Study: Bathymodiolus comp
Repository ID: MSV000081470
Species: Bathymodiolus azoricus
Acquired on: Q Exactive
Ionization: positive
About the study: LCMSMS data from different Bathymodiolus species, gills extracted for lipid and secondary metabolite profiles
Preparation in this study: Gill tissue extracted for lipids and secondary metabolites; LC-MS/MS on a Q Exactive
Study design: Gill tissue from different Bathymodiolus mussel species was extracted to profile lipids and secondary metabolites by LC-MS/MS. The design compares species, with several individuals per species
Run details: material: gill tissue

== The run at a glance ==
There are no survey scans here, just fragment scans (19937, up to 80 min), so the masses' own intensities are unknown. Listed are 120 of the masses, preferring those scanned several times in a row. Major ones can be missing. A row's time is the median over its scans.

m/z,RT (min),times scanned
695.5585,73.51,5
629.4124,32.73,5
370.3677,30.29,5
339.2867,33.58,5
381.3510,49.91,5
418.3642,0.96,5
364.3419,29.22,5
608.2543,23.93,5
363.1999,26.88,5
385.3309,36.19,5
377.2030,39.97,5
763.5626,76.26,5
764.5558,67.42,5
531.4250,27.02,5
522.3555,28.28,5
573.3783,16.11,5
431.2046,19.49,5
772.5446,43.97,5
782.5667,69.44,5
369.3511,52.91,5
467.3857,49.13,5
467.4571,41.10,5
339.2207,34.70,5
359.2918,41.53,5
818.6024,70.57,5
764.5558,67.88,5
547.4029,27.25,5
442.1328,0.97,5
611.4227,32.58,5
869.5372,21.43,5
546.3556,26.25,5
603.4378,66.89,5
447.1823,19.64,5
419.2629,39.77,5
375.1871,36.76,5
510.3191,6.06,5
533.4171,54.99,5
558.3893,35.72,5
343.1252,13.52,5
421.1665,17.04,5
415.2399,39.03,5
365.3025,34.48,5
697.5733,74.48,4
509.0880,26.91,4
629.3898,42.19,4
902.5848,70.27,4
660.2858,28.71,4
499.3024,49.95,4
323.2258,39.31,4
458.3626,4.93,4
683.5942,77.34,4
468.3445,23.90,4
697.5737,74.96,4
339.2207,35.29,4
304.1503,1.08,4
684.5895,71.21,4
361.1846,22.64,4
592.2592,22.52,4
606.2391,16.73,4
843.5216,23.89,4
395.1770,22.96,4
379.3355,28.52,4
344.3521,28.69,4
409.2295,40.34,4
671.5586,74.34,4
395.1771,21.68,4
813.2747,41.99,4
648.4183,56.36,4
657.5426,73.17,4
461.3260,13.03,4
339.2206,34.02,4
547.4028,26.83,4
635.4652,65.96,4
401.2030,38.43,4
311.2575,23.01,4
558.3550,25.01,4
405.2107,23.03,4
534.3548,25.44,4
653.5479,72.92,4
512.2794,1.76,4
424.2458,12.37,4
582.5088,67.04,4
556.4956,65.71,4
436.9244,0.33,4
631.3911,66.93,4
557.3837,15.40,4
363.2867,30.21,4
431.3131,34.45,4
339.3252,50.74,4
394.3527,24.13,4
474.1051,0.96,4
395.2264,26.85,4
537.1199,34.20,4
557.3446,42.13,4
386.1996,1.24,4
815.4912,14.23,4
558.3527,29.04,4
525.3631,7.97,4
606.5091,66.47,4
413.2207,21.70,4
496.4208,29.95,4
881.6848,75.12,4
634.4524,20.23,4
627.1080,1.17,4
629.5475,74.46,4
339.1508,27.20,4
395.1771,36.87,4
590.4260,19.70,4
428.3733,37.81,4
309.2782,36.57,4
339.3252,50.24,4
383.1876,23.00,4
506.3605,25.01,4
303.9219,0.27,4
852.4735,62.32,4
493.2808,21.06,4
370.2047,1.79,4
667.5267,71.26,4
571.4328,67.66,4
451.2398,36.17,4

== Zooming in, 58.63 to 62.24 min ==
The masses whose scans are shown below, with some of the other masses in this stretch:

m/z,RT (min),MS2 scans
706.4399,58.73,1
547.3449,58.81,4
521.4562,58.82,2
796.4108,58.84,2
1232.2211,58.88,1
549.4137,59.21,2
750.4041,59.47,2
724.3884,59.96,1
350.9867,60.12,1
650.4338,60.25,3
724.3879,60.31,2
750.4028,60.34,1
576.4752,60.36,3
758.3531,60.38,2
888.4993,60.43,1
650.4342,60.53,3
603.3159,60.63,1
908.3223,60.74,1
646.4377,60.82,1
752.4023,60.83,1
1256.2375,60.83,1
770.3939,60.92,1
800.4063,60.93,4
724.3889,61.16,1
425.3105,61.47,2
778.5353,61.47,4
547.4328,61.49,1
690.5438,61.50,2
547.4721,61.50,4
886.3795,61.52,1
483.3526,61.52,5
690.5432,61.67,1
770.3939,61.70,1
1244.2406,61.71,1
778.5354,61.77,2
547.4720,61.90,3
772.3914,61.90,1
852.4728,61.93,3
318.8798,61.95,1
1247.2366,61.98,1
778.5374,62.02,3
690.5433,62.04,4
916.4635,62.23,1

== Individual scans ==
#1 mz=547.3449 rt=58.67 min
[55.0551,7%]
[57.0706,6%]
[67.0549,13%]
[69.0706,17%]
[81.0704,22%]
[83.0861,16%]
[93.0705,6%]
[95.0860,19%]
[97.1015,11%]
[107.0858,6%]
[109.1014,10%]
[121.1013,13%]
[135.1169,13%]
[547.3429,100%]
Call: By mass alone: 135.1169 C10H15+, 121.1013 C9H13+, 109.1014 C8H13+, 107.0858 C8H11+, 97.1015 C7H13+, 95.0860 C7H11+, 93.0705 C7H9+, 83.0861 C6H11+, 81.0704 C6H9+, 69.0706 C5H9+, 67.0549 C5H7+, 57.0706 C4H9+.

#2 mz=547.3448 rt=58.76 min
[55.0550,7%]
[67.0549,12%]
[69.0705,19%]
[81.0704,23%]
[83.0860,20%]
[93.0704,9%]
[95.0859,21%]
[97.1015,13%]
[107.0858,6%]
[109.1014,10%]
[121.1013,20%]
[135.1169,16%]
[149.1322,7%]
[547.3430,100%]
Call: By mass alone: 135.1169 C10H15+, 121.1013 C9H13+, 109.1014 C8H13+, 107.0858 C8H11+, 97.1015 C7H13+, 95.0859 C7H11+, 93.0704 C7H9+, 83.0860 C6H11+, 81.0704 C6H9+, 69.0705 C5H9+, 67.0549 C5H7+. Ranked ion formulas (unconfirmed): C32H51O5S+ 0.36; C26H52NaO10+ 0.11.

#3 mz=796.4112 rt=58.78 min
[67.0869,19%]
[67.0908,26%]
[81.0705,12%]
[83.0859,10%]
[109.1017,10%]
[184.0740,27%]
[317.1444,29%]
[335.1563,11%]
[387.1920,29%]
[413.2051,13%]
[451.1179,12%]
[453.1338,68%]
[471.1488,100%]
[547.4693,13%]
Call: Tentative composition C40H62NO15+.

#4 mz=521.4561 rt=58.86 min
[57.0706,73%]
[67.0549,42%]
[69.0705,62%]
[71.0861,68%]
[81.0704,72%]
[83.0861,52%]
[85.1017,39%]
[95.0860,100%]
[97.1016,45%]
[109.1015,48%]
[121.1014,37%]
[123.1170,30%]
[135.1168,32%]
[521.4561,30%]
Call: Composition C33H61O4+; not identified further. (p = 0.99). Class: Glycerolipids.
Peak assignments:
57.0706 = C4H9+
67.0549 = C5H7+
69.0705 = C5H9+
71.0861 = C5H11+
81.0704 = C6H9+
83.0861 = C6H11+
85.1017 = C6H13+
95.0860 = C7H11+
97.1016 = C7H13+
109.1015 = C8H13+
121.1014 = C9H13+
123.1170 = C9H15+
135.1168 = C10H15+
521.4561 = C33H61O4+ (precursor)

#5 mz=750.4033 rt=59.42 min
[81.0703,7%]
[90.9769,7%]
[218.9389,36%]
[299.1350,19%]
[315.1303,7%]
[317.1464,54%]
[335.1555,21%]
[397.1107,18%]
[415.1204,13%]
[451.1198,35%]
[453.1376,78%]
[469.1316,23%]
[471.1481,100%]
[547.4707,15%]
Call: By mass alone: 81.0703 C6H9+.

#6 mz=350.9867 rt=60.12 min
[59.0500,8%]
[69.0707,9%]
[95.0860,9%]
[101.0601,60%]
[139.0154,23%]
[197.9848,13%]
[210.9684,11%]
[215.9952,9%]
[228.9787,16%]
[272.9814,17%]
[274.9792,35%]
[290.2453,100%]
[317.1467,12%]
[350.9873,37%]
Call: By mass alone: 101.0601 C5H9O2+, 95.0860 C7H11+.

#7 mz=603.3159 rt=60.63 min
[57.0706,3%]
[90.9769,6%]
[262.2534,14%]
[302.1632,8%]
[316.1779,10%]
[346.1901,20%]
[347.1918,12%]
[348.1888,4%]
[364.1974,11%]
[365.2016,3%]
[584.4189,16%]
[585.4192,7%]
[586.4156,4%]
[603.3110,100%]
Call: By mass alone: 57.0706 C4H9+.

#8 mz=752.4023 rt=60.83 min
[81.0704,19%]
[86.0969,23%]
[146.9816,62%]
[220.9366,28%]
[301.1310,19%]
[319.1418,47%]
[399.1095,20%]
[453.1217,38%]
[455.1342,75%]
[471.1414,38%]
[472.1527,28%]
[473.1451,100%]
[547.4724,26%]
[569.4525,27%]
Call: By mass alone: 86.0969 C5H12N+, 81.0704 C6H9+.

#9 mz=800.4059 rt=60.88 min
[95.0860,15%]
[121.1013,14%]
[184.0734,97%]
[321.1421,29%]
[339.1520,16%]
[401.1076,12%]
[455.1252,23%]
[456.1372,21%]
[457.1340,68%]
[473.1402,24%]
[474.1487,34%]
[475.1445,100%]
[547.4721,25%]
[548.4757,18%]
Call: By mass alone: 121.1013 C9H13+, 95.0860 C7H11+.

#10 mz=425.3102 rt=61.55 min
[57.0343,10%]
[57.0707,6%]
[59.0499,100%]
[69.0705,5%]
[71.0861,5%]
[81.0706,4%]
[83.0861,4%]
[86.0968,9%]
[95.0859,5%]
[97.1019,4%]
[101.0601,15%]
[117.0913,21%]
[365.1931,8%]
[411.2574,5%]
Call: Formula C21H44O8, ion [M+H]+. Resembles PPG (7) (C(OC(C)COC(C)COC(C)CO)C(C)OCC(C)OCC(C)OCC(C)O) but not peak for peak; possibly an isomer. Class: Organooxygen compounds.
Peak assignments:
57.0343 = C3H5O+
59.0499 = C3H7O+
117.0913 = C6H13O2+

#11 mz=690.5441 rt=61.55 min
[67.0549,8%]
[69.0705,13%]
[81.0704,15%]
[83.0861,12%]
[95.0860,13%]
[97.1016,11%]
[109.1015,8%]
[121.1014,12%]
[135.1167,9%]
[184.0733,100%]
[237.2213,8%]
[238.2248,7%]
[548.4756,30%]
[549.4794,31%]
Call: Lipid: PC O-30:1 (C38H76NO7P, [M+H]+).
Peak assignments:
67.0549 = C5H7+
69.0705 = C5H9+
81.0704 = C6H9+
83.0861 = C6H11+
95.0860 = C7H11+
97.1016 = C7H13+
109.1015 = C8H13+
121.1014 = C9H13+
135.1167 = C10H15+
184.0733 = C5H15NO4P+
237.2213 = C16H29O+

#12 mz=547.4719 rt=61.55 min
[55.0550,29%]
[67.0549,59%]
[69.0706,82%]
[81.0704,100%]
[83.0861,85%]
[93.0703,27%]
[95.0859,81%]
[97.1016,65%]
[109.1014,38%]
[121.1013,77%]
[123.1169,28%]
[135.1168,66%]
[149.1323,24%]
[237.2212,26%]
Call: Composition C35H63O4+; not identified further. (p = 0.99). Class: Glycerolipids.
Peak assignments:
55.0550 = C4H7+
67.0549 = C5H7+
69.0706 = C5H9+
81.0704 = C6H9+
83.0861 = C6H11+
93.0703 = C7H9+
95.0859 = C7H11+
97.1016 = C7H13+
109.1014 = C8H13+
121.1013 = C9H13+
123.1169 = C9H15+
135.1168 = C10H15+
149.1323 = C11H17+
237.2212 = C16H29O+

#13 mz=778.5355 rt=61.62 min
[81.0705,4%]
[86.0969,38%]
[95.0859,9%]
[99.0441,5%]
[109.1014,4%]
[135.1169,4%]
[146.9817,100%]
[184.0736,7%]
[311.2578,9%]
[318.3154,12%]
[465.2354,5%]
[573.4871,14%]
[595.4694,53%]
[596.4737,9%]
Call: C42H78NNaO8P+; most likely C42H78NO8P as [M+Na]+. No structure assigned. (p = 0.93). Class: Glycerophospholipids.
Peak assignments:
86.0969 = C5H12N+
95.0859 = C7H11+
99.0441 = C5H7O2+
109.1014 = C8H13+
135.1169 = C10H15+
146.9817 = C2H5NaO4P+
311.2578 = C19H35O3+
318.3154 = C22H40N+
573.4871 = C35H66NaO4+

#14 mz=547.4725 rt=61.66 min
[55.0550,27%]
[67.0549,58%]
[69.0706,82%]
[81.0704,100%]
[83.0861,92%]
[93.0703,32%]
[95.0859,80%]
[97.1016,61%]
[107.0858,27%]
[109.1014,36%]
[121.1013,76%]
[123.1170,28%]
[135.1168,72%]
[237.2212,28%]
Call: Composition C35H63O4+; not identified further. (p = 0.99). Class: Glycerolipids.
Peak assignments:
55.0550 = C4H7+
67.0549 = C5H7+
69.0706 = C5H9+
81.0704 = C6H9+
83.0861 = C6H11+
93.0703 = C7H9+
95.0859 = C7H11+
97.1016 = C7H13+
107.0858 = C8H11+
109.1014 = C8H13+
121.1013 = C9H13+
123.1170 = C9H15+
135.1168 = C10H15+
237.2212 = C16H29O+

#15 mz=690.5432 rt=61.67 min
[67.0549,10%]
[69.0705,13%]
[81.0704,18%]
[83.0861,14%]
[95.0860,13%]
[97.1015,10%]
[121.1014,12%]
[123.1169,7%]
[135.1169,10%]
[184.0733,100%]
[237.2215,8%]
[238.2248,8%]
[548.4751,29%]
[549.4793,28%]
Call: Level 3: PC O-30:1 | C38H76NO7P | [M+H]+.
Peak assignments:
67.0549 = C5H7+
69.0705 = C5H9+
81.0704 = C6H9+
83.0861 = C6H11+
95.0860 = C7H11+
97.1015 = C7H13+
121.1014 = C9H13+
123.1169 = C9H15+
135.1169 = C10H15+
184.0733 = C5H15NO4P+
237.2215 = C16H29O+

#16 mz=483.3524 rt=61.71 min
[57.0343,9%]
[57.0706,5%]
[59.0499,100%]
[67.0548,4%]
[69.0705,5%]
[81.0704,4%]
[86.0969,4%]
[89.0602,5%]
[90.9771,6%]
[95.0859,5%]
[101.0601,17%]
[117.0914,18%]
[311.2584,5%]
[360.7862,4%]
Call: [M+H]+ of C24H50O9. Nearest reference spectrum PPG (8), CC(O)COC(C)COC(C)COC(C)COC(C)COC(C)COC(C)COC(C)CO; the fit is partial, so an isomer is as likely. Belongs to Organic oxygen compounds > Organooxygen compounds.
Peak assignments:
57.0343 = C3H5O+
59.0499 = C3H7O+
117.0914 = C6H13O2+

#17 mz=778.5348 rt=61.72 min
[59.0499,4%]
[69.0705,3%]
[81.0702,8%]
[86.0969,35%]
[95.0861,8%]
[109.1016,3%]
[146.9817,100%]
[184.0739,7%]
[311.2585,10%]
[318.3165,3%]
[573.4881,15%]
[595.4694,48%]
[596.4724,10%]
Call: C42H78NNaO8P+; most likely C42H78NO8P as [M+Na]+. No structure assigned. (p = 0.94). Class: Glycerophospholipids.
Peak assignments:
81.0702 = C6H9+
86.0969 = C5H12N+
95.0861 = C7H11+
146.9817 = C2H5NaO4P+
311.2585 = C19H35O3+

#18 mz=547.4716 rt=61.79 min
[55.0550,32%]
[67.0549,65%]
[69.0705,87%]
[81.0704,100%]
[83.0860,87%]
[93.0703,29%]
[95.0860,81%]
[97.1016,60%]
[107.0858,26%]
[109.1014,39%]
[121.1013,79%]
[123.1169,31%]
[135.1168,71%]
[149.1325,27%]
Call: Composition C35H63O4+; not identified further. (p = 0.99). Class: Glycerolipids.
Peak assignments:
55.0550 = C4H7+
67.0549 = C5H7+
69.0705 = C5H9+
81.0704 = C6H9+
83.0860 = C6H11+
93.0703 = C7H9+
95.0860 = C7H11+
97.1016 = C7H13+
107.0858 = C8H11+
109.1014 = C8H13+
121.1013 = C9H13+
123.1169 = C9H15+
135.1168 = C10H15+
149.1325 = C11H17+

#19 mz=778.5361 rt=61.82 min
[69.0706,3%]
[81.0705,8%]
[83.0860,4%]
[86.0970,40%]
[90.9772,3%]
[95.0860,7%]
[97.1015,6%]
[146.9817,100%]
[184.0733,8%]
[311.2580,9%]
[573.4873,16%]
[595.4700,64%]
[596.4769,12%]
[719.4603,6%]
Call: C42H78NNaO8P+; most likely C42H78NO8P as [M+Na]+. No structure assigned. (p = 0.94). Class: Glycerophospholipids.
Peak assignments:
81.0705 = C6H9+
86.0970 = C5H12N+
95.0860 = C7H11+
97.1015 = C7H13+
146.9817 = C2H5NaO4P+
311.2580 = C19H35O3+

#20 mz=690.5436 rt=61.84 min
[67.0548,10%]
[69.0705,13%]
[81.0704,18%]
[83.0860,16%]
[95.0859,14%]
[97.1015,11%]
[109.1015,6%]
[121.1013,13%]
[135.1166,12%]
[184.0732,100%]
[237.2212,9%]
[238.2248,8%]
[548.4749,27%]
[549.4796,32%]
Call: Level 3: PC O-30:1 | C38H76NO7P | [M+H]+.
Peak assignments:
67.0548 = C5H7+
69.0705 = C5H9+
81.0704 = C6H9+
83.0860 = C6H11+
95.0859 = C7H11+
97.1015 = C7H13+
109.1015 = C8H13+
121.1013 = C9H13+
135.1166 = C10H15+
184.0732 = C5H15NO4P+
237.2212 = C16H29O+

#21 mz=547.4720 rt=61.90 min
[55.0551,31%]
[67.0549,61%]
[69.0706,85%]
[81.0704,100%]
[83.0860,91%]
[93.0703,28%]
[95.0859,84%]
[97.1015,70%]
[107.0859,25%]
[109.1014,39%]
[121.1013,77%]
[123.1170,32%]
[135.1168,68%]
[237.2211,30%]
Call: Composition C35H63O4+; not identified further. (p = 0.99). Class: Glycerolipids.
Peak assignments:
55.0551 = C4H7+
67.0549 = C5H7+
69.0706 = C5H9+
81.0704 = C6H9+
83.0860 = C6H11+
93.0703 = C7H9+
95.0859 = C7H11+
97.1015 = C7H13+
107.0859 = C8H11+
109.1014 = C8H13+
121.1013 = C9H13+
123.1170 = C9H15+
135.1168 = C10H15+
237.2211 = C16H29O+

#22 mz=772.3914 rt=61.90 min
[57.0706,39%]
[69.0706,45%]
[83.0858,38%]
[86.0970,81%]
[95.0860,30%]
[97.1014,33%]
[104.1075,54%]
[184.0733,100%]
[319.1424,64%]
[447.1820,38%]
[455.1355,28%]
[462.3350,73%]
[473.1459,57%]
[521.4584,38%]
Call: By mass alone: 104.1075 C5H14NO+, 97.1014 C7H13+, 95.0860 C7H11+, 86.0970 C5H12N+, 83.0858 C6H11+, 69.0706 C5H9+, 57.0706 C4H9+. Possible markers: 104.1075 (choline).

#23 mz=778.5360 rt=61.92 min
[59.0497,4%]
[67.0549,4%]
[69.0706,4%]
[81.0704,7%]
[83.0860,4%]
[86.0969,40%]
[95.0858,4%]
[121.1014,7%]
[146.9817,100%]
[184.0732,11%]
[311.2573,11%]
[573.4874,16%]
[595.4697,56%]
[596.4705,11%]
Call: C42H78NNaO8P+; most likely C42H78NO8P as [M+Na]+. No structure assigned. (p = 0.94). Class: Glycerophospholipids.
Peak assignments:
67.0549 = C5H7+
81.0704 = C6H9+
86.0969 = C5H12N+
121.1014 = C9H13+
146.9817 = C2H5NaO4P+
311.2573 = C17H36NaO3+

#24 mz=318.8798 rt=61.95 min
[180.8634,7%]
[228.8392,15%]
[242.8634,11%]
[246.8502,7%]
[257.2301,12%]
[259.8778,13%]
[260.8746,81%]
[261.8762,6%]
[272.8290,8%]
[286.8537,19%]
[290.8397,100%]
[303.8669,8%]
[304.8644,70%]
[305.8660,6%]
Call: Likely inorganic or metal-containing ion. (p = 0.80)

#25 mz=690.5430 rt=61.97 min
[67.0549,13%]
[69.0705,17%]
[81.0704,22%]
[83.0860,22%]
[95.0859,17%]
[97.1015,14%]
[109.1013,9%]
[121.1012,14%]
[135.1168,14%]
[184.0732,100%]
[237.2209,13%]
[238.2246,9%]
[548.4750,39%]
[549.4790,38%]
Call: Level 3: PC O-30:1 | C38H76NO7P | [M+H]+.
Peak assignments:
67.0549 = C5H7+
69.0705 = C5H9+
81.0704 = C6H9+
83.0860 = C6H11+
95.0859 = C7H11+
97.1015 = C7H13+
109.1013 = C8H13+
121.1012 = C9H13+
135.1168 = C10H15+
184.0732 = C5H15NO4P+

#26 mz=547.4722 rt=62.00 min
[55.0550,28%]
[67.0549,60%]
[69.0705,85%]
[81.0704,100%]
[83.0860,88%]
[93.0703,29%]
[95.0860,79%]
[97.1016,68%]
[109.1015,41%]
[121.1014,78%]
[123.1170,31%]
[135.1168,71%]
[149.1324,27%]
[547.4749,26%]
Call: Composition C35H63O4+; not identified further. (p = 0.99). Class: Glycerolipids.
Peak assignments:
55.0550 = C4H7+
67.0549 = C5H7+
69.0705 = C5H9+
81.0704 = C6H9+
83.0860 = C6H11+
93.0703 = C7H9+
95.0860 = C7H11+
97.1016 = C7H13+
109.1015 = C8H13+
121.1014 = C9H13+
123.1170 = C9H15+
135.1168 = C10H15+
149.1324 = C11H17+
547.4749 = C35H63O4+ (precursor)

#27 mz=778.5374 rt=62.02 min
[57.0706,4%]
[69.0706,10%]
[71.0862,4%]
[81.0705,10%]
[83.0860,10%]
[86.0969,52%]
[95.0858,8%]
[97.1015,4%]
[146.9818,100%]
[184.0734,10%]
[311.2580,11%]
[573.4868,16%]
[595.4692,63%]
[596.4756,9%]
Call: C42H78NNaO8P+; most likely C42H78NO8P as [M+Na]+. No structure assigned. (p = 0.93). Class: Glycerophospholipids.
Peak assignments:
69.0706 = C5H9+
71.0862 = C5H11+
81.0705 = C6H9+
83.0860 = C6H11+
86.0969 = C5H12N+
95.0858 = C7H11+
97.1015 = C7H13+
146.9818 = C2H5NaO4P+
311.2580 = C19H35O3+
573.4868 = C35H66NaO4+

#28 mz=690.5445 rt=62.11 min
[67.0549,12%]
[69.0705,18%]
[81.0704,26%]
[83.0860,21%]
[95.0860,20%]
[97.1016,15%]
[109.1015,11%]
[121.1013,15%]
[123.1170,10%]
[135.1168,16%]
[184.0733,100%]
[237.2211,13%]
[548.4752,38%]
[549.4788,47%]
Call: Lipid: PC O-30:1 (C38H76NO7P, [M+H]+).
Peak assignments:
67.0549 = C5H7+
69.0705 = C5H9+
81.0704 = C6H9+
83.0860 = C6H11+
95.0860 = C7H11+
97.1016 = C7H13+
109.1015 = C8H13+
121.1013 = C9H13+
123.1170 = C9H15+
135.1168 = C10H15+
184.0733 = C5H15NO4P+
237.2211 = C16H29O+
549.4788 = C34H63NO4+•

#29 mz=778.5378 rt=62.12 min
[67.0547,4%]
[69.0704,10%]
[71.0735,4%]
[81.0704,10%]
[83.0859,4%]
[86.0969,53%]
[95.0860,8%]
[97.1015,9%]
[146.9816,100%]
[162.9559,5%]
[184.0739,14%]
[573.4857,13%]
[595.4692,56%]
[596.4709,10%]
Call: C42H78NNaO8P+; most likely C42H78NO8P as [M+Na]+. No structure assigned. (p = 0.93). Class: Glycerophospholipids.
Peak assignments:
69.0704 = C5H9+
81.0704 = C6H9+
83.0859 = C6H11+
86.0969 = C5H12N+
95.0860 = C7H11+
97.1015 = C7H13+
146.9816 = C2H5NaO4P+
573.4857 = C35H66NaO4+

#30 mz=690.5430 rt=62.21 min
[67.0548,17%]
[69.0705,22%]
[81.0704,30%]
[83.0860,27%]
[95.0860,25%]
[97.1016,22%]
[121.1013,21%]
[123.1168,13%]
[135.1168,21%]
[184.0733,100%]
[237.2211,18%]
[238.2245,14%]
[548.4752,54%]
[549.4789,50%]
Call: Lipid: PC O-30:1 (C38H76NO7P, [M+H]+).
Peak assignments:
67.0548 = C5H7+
69.0705 = C5H9+
81.0704 = C6H9+
83.0860 = C6H11+
95.0860 = C7H11+
97.1016 = C7H13+
121.1013 = C9H13+
123.1168 = C9H15+
135.1168 = C10H15+
184.0733 = C5H15NO4P+
237.2211 = C16H29O+

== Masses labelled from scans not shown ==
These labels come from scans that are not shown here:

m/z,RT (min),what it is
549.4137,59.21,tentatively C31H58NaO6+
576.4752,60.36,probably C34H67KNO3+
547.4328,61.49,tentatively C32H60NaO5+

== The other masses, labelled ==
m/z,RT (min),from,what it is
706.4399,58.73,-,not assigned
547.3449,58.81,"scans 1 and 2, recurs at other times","not assigned (perhaps background, or a peak's tail)"
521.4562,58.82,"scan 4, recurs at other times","C33H61O4+ (perhaps background, or a peak's tail)"
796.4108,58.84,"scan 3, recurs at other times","tentatively C40H62NO15+ (perhaps background, or a peak's tail)"
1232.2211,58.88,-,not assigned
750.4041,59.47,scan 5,not assigned
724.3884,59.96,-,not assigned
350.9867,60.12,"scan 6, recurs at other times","not assigned (perhaps background, or a peak's tail)"
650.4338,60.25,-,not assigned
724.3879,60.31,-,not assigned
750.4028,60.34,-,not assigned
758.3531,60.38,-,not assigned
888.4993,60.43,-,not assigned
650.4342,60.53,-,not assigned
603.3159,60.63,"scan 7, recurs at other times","not assigned (perhaps background, or a peak's tail)"
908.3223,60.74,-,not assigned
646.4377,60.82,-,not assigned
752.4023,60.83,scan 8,not assigned
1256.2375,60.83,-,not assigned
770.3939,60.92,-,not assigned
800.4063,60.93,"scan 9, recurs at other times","not assigned (perhaps background, or a peak's tail)"
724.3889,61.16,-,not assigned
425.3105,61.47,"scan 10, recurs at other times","tentatively PPG (7) or an isomer, C21H44O8 [M+H]+, usually a lab contaminant (perhaps background, or a peak's tail)"
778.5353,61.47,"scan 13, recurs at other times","probably C42H78NO8P [M+Na]+ (perhaps background, or a peak's tail)"
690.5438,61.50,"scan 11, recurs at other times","PC O-30:1, C38H76NO7P [M+H]+ (perhaps background, or a peak's tail)"
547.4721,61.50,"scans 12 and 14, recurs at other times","C35H63O4+ (perhaps background, or a peak's tail)"
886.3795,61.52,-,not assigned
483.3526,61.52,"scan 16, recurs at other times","tentatively PPG (8) or an isomer, C24H50O9 [M+H]+, usually a lab contaminant (perhaps background, or a peak's tail)"
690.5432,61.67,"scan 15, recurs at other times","PC O-30:1, C38H76NO7P [M+H]+ (perhaps background, or a peak's tail)"
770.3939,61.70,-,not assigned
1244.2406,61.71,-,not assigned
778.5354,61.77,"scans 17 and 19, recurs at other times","probably C42H78NO8P [M+Na]+ (perhaps background, or a peak's tail)"
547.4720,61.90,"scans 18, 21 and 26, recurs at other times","C35H63O4+ (perhaps background, or a peak's tail)"
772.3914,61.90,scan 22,not assigned
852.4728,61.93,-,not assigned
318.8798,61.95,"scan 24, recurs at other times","probably an inorganic or metal-containing ion (perhaps background, or a peak's tail)"
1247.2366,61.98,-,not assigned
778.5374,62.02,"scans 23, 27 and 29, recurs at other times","probably C42H78NO8P [M+Na]+ (perhaps background, or a peak's tail)"
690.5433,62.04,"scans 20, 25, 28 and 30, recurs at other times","PC O-30:1, C38H76NO7P [M+H]+ (perhaps background, or a peak's tail)"
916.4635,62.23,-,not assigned